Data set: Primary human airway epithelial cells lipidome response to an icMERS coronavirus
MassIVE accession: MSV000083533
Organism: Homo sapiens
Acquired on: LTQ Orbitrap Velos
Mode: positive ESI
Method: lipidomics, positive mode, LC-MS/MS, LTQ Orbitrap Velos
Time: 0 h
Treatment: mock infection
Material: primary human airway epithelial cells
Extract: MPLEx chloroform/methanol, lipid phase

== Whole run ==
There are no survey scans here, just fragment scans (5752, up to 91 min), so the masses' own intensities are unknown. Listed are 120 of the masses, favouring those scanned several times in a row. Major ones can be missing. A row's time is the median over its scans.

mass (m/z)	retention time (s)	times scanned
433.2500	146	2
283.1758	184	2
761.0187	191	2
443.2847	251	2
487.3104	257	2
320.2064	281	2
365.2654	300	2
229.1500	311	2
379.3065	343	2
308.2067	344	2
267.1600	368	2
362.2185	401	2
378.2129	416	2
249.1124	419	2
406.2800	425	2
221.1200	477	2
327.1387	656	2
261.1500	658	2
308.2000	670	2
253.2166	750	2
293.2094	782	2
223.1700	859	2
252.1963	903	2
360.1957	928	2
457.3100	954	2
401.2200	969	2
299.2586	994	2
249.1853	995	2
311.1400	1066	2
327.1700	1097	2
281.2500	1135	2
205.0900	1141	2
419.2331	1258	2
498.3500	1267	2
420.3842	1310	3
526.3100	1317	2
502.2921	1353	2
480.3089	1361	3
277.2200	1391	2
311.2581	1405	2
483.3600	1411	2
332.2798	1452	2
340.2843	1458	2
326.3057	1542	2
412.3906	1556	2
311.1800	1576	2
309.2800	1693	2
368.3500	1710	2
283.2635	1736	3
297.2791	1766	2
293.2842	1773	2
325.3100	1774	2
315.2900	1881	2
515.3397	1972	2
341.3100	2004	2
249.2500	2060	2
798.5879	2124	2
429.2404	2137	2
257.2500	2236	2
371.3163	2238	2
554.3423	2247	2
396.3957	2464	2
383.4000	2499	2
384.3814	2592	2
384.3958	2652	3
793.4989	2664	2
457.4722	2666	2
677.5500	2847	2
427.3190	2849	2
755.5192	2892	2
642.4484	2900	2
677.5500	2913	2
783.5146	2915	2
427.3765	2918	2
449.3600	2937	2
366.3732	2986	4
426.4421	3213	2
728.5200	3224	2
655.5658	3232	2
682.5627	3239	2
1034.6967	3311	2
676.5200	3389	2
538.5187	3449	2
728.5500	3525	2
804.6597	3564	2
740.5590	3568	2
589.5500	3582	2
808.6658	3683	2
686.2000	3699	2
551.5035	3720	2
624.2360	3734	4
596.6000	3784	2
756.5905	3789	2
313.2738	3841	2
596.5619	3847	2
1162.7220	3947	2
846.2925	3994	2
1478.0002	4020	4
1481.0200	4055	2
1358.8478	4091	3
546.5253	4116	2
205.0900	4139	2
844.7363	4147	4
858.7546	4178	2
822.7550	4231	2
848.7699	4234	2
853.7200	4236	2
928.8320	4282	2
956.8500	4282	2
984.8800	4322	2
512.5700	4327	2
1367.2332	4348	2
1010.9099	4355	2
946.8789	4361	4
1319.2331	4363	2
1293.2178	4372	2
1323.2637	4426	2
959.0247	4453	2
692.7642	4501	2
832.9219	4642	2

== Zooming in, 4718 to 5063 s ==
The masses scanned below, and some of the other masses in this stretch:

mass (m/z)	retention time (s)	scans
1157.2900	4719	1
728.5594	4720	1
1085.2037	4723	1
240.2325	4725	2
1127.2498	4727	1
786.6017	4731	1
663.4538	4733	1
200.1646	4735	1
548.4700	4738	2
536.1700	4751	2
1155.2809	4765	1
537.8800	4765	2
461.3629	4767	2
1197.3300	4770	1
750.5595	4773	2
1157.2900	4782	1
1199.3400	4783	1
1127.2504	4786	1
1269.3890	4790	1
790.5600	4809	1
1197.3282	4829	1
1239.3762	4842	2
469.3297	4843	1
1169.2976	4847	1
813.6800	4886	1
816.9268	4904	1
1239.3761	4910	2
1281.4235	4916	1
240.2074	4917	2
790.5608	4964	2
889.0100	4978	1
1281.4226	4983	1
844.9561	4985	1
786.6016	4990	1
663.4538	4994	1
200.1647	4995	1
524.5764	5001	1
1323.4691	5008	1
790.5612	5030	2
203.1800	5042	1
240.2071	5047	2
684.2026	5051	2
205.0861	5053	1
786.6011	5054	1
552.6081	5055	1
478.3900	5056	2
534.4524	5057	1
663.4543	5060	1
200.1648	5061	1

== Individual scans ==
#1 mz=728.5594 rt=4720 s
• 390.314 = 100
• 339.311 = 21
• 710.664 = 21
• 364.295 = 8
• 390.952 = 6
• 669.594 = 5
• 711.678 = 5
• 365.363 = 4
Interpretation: Tentative composition C41H79NO7P+. A better scan would help confirm this.
Assigned peaks: 390.314: C21H45NO3P+

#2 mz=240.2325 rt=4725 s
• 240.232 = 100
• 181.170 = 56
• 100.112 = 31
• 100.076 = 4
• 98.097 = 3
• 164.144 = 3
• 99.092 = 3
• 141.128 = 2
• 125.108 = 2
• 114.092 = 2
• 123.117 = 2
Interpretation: Tentative composition C15H30NO+.

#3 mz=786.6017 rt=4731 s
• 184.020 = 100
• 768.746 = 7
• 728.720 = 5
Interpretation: Tentative composition C44H85NO8P+. A better scan would help confirm this.

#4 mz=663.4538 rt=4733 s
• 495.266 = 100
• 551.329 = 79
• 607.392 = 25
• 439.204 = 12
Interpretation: [M+H]+ of C42H63O4P, probably Tris(2,4-di-tert-butylphenyl)phosphate, CC(C)(C)c1ccc(OP(=O)(Oc2ccc(C(C)(C)C)cc2C(C)(C)C)Oc2ccc(C(C)(C)C)cc2C(C)(C)C)c(C(C)(C)C)c1.
Assigned peaks: 439.204: C26H32O4P+; 495.266: C30H40O4P+; 551.329: C34H48O4P+; 607.392: C38H56O4P+
Ranked candidates for C42H63O4P [M+H]+: Tris(2,4-di-tert-butylphenyl)phosphate, CC(C)(C)c1ccc(OP(=O)(Oc2ccc(C(C)(C)C)cc2C(C)(C)C)Oc2ccc(C(C)(C)C)cc2C(C)(C)C)c(C(C)(C)C)c1 80%; tris(3,5-ditert-butylphenyl) phosphate, CC(C)(C)c1cc(OP(=O)(Oc2cc(C(C)(C)C)cc(C(C)(C)C)c2)Oc2cc(C(C)(C)C)cc(C(C)(C)C)c2)cc(C(C)(C)C)c1 4%; not listed 16%

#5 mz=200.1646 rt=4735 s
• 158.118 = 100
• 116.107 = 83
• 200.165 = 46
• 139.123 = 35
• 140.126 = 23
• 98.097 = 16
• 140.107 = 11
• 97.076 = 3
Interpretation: Ion C11H22NO2+, likely [M+H]+ of C11H21NO2; structure open.
Assigned peaks: 98.097: C6H12N+; 116.107: C6H14NO+; 140.107: C8H14NO+; 158.118: C8H16NO2+; 200.165: C11H22NO2+ precursor

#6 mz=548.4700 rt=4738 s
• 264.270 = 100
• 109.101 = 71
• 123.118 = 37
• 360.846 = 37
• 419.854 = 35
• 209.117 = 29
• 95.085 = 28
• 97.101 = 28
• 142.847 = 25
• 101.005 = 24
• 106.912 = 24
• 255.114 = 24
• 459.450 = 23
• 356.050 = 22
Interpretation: Low-mass fragments fit 123.118 C9H15+, 109.101 C8H13+, 97.101 C7H13+, 95.085 C7H11+. Formula: undetermined. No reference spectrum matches.

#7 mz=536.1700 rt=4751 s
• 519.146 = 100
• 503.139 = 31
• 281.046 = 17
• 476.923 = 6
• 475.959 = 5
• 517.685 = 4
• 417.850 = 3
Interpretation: Likely siloxane background ion. A better scan would help confirm this.

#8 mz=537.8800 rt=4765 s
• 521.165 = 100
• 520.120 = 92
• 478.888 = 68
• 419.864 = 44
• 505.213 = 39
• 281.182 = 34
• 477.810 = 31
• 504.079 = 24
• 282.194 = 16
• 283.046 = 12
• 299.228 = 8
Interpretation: Likely inorganic or metal-containing ion. A better scan would help confirm this.

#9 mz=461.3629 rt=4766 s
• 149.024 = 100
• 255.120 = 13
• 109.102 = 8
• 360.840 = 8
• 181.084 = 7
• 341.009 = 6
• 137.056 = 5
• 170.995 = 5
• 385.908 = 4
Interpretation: Ion C29H49O4+, likely [M+H]+ of C29H48O4; structure open. A better scan would help confirm this.
Assigned peaks: 109.102: C8H13+; 149.024: C8H5O3+
Ranked candidates for C29H48O4 [M+H]+: 1-O-decyl 2-O-undecyl benzene-1,2-dicarboxylate, CCCCCCCCCCCOC(=O)c1ccccc1C(=O)OCCCCCCCCCC 13%; 2-henicosoxycarbonylbenzoic acid, CCCCCCCCCCCCCCCCCCCCCOC(=O)c1ccccc1C(=O)O 8%; not listed 79%

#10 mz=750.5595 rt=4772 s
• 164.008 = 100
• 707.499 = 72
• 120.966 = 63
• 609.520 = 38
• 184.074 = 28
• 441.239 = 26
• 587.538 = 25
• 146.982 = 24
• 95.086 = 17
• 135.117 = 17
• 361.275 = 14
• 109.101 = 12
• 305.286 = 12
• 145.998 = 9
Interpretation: Low-mass fragments fit 135.117 C10H15+, 109.101 C8H13+, 95.086 C7H11+. Formula: undetermined. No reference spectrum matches.

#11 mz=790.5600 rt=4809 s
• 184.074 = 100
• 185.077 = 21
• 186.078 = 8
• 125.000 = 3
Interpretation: Ion C42H81NO10P+, likely [M+H]+ of C42H80NO10P; structure open.
Assigned peaks: 184.074: C5H15NO4P+

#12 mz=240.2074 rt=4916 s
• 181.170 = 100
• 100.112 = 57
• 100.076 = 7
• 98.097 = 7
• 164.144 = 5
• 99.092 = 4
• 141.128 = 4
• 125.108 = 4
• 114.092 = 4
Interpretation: Level 4: C13H25N3O | [M+H]+.
Assigned peaks: 98.097: C6H12N+; 99.092: C5H11N2+; 100.076: C5H10NO+; 100.112: C6H14N+; 141.128: C9H17O+; 164.144: C11H18N+; 181.170: C11H21N2+

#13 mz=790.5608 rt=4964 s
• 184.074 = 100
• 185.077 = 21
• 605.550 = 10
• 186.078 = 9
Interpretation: Ion C42H81NO10P+, likely [M+H]+ of C42H80NO10P; structure open. Likely class: Glycerophospholipids.
Assigned peaks: 184.074: C5H15NO4P+; 605.550: C39H73O4+

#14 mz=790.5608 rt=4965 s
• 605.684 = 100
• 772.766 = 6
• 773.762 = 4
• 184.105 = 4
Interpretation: The ion is C42H81NO10P+. A better scan would help confirm this. Much of the strong signal is not assigned to this ion.

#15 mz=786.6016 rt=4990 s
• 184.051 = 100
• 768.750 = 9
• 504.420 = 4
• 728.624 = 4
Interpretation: Tentative composition C44H85NO8P+.
Assigned peaks: 184.051: C12H8O2+•; 504.420: C28H59NO4P+

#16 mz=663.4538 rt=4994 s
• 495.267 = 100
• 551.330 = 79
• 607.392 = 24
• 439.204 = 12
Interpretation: [M+H]+ of C42H63O4P, probably Tris(2,4-di-tert-butylphenyl)phosphate, CC(C)(C)c1ccc(OP(=O)(Oc2ccc(C(C)(C)C)cc2C(C)(C)C)Oc2ccc(C(C)(C)C)cc2C(C)(C)C)c(C(C)(C)C)c1.
Assigned peaks: 439.204: C26H32O4P+; 495.267: C30H40O4P+; 551.330: C34H48O4P+; 607.392: C38H56O4P+
Ranked candidates for C42H63O4P [M+H]+: Tris(2,4-di-tert-butylphenyl)phosphate, CC(C)(C)c1ccc(OP(=O)(Oc2ccc(C(C)(C)C)cc2C(C)(C)C)Oc2ccc(C(C)(C)C)cc2C(C)(C)C)c(C(C)(C)C)c1 80%; tris(3,5-ditert-butylphenyl) phosphate, CC(C)(C)c1cc(OP(=O)(Oc2cc(C(C)(C)C)cc(C(C)(C)C)c2)Oc2cc(C(C)(C)C)cc(C(C)(C)C)c2)cc(C(C)(C)C)c1 4%; not listed 16%

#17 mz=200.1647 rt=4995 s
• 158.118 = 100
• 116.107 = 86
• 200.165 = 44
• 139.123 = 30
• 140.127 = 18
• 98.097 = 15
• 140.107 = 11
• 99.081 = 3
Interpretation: Ion C11H22NO2+, likely [M+H]+ of C11H21NO2; structure open.
Assigned peaks: 98.097: C6H12N+; 116.107: C6H14NO+; 140.107: C8H14NO+; 158.118: C8H16NO2+; 200.165: C11H22NO2+ precursor

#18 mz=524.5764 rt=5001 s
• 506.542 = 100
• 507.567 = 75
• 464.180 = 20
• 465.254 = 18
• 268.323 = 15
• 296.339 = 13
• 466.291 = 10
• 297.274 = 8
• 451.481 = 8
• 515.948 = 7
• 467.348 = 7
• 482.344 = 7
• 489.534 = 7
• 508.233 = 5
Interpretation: Tentative composition C35H74NO+.

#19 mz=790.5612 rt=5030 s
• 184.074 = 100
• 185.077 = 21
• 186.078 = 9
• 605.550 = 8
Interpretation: Ion C42H81NO10P+, likely [M+H]+ of C42H80NO10P; structure open.
Assigned peaks: 184.074: C5H15NO4P+; 605.550: C39H73O4+

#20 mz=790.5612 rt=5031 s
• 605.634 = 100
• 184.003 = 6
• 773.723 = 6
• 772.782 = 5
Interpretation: The ion is C42H81NO10P+. A better scan would help confirm this. Much of the strong signal is not assigned to this ion.

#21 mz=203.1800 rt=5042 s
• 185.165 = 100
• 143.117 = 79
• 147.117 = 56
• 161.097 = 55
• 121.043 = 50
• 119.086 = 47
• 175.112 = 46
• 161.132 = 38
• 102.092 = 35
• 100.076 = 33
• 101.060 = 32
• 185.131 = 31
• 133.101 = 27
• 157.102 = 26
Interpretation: Mass differences fit C3H6 to 161.132, C4H8 to 147.117. Low-mass fragments fit 161.132 C12H17+, 147.117 C11H15+, 133.101 C10H13+, 119.086 C9H11+. Formula: undetermined. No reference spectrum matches.

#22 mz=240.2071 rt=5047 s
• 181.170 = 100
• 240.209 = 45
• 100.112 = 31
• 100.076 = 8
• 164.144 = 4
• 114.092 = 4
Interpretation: Formula C13H25N3O ([M+H]+), rings plus double bonds: 3. No structure assigned.
Assigned peaks: 100.076: C5H10NO+; 100.112: C6H14N+; 114.092: C6H12NO+; 164.144: C11H18N+; 181.170: C11H21N2+; 240.209: C13H26N3O+ precursor

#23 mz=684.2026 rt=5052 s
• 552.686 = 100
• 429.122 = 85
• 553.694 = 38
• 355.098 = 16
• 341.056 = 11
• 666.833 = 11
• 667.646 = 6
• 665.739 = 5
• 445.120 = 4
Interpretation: Likely siloxane background ion. A better scan would help confirm this.

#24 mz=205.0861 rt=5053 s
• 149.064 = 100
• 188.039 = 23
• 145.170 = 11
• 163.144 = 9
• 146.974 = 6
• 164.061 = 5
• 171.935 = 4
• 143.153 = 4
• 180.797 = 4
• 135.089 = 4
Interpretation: Formula: undetermined. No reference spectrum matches.

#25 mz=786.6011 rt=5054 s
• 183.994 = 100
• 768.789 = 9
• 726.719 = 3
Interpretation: Tentative composition C44H85NO8P+. Likely class: Glycerophospholipids.

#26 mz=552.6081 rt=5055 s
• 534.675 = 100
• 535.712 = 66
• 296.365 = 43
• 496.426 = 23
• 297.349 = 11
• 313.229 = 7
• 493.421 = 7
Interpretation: Tentative composition C37H78NO+. A better scan would help confirm this.

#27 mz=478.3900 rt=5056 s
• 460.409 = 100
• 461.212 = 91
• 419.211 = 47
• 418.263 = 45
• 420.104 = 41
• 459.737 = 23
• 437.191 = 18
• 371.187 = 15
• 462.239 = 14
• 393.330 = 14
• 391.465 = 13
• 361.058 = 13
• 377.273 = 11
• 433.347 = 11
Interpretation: Tentative composition C29H52NO4+. A better scan would help confirm this. Much of the strong signal is not assigned to this ion.

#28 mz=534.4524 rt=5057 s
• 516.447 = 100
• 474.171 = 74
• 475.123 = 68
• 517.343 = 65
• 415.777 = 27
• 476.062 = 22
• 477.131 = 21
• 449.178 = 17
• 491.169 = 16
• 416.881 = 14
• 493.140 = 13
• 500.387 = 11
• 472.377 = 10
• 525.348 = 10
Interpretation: Tentative composition C33H60NO4+. A better scan would help confirm this.

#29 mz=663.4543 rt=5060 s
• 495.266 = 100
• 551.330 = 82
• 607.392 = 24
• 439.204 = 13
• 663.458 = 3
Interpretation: [M+H]+ of C42H63O4P, probably Tris(2,4-di-tert-butylphenyl)phosphate, CC(C)(C)c1ccc(OP(=O)(Oc2ccc(C(C)(C)C)cc2C(C)(C)C)Oc2ccc(C(C)(C)C)cc2C(C)(C)C)c(C(C)(C)C)c1.
Assigned peaks: 439.204: C26H32O4P+; 495.266: C30H40O4P+; 551.330: C34H48O4P+; 607.392: C38H56O4P+; 663.458: C42H64O4P+ precursor
Ranked candidates for C42H63O4P [M+H]+: Tris(2,4-di-tert-butylphenyl)phosphate, CC(C)(C)c1ccc(OP(=O)(Oc2ccc(C(C)(C)C)cc2C(C)(C)C)Oc2ccc(C(C)(C)C)cc2C(C)(C)C)c(C(C)(C)C)c1 80%; tris(3,5-ditert-butylphenyl) phosphate, CC(C)(C)c1cc(OP(=O)(Oc2cc(C(C)(C)C)cc(C(C)(C)C)c2)Oc2cc(C(C)(C)C)cc(C(C)(C)C)c2)cc(C(C)(C)C)c1 4%; not listed 16%

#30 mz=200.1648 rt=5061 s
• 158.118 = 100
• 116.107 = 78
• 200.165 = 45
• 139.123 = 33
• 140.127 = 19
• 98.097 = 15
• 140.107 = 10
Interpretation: Ion C11H22NO2+, likely [M+H]+ of C11H21NO2; structure open.
Assigned peaks: 98.097: C6H12N+; 116.107: C6H14NO+; 140.107: C8H14NO+; 158.118: C8H16NO2+; 200.165: C11H22NO2+ precursor

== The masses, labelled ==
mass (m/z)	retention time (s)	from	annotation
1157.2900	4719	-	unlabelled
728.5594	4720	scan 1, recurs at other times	tentatively C41H79NO7P+ (perhaps background, or a peak's tail)
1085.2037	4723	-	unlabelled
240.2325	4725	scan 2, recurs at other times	tentatively C15H30NO+ (perhaps background, or a peak's tail)
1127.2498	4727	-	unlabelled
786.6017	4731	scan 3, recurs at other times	tentatively C44H85NO8P+ (perhaps background, or a peak's tail)
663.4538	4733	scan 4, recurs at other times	likely Tris(2,4-di-tert-butylphenyl)phosphate, C42H63O4P [M+H]+, usually a lab contaminant (perhaps background, or a peak's tail)
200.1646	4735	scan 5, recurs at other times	probably C11H21NO2 [M+H]+ (perhaps background, or a peak's tail)
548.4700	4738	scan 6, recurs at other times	unlabelled (perhaps background, or a peak's tail)
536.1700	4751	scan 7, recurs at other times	probably a siloxane background ion (perhaps background, or a peak's tail)
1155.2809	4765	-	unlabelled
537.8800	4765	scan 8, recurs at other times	probably an inorganic or metal-containing ion (perhaps background, or a peak's tail)
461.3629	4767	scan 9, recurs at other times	probably C29H48O4 [M+H]+ (perhaps background, or a peak's tail)
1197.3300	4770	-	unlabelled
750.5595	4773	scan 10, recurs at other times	unlabelled (perhaps background, or a peak's tail)
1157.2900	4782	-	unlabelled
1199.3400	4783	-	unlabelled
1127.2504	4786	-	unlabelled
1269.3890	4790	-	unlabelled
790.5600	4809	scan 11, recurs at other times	probably C42H80NO10P [M+H]+ (perhaps background, or a peak's tail)
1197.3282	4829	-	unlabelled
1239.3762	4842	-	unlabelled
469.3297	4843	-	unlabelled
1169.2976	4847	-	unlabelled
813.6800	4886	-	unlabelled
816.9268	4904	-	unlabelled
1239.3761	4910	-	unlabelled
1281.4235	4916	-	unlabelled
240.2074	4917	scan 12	probably C13H25N3O [M+H]+
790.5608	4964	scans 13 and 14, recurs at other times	probably C42H80NO10P [M+H]+ (perhaps background, or a peak's tail)
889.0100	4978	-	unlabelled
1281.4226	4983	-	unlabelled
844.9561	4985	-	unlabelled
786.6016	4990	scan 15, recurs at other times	tentatively C44H85NO8P+ (perhaps background, or a peak's tail)
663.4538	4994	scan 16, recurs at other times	likely Tris(2,4-di-tert-butylphenyl)phosphate, C42H63O4P [M+H]+, usually a lab contaminant (perhaps background, or a peak's tail)
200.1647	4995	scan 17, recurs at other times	probably C11H21NO2 [M+H]+ (perhaps background, or a peak's tail)
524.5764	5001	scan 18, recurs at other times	tentatively C35H74NO+ (perhaps background, or a peak's tail)
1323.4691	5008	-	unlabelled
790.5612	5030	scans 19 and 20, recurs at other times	probably C42H80NO10P [M+H]+ (perhaps background, or a peak's tail)
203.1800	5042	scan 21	unlabelled
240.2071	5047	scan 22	probably C13H25N3O [M+H]+
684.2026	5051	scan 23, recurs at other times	probably a siloxane background ion (perhaps background, or a peak's tail)
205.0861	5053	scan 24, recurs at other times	unlabelled (perhaps background, or a peak's tail)
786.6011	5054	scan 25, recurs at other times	tentatively C44H85NO8P+ (perhaps background, or a peak's tail)
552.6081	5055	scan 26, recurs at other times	tentatively C37H78NO+ (perhaps background, or a peak's tail)
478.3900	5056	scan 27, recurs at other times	tentatively C29H52NO4+ (the spectrum may be mixed) (perhaps background, or a peak's tail)
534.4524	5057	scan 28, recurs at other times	tentatively C33H60NO4+ (perhaps background, or a peak's tail)
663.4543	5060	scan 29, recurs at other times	likely Tris(2,4-di-tert-butylphenyl)phosphate, C42H63O4P [M+H]+, usually a lab contaminant (perhaps background, or a peak's tail)
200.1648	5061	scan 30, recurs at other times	probably C11H21NO2 [M+H]+ (perhaps background, or a peak's tail)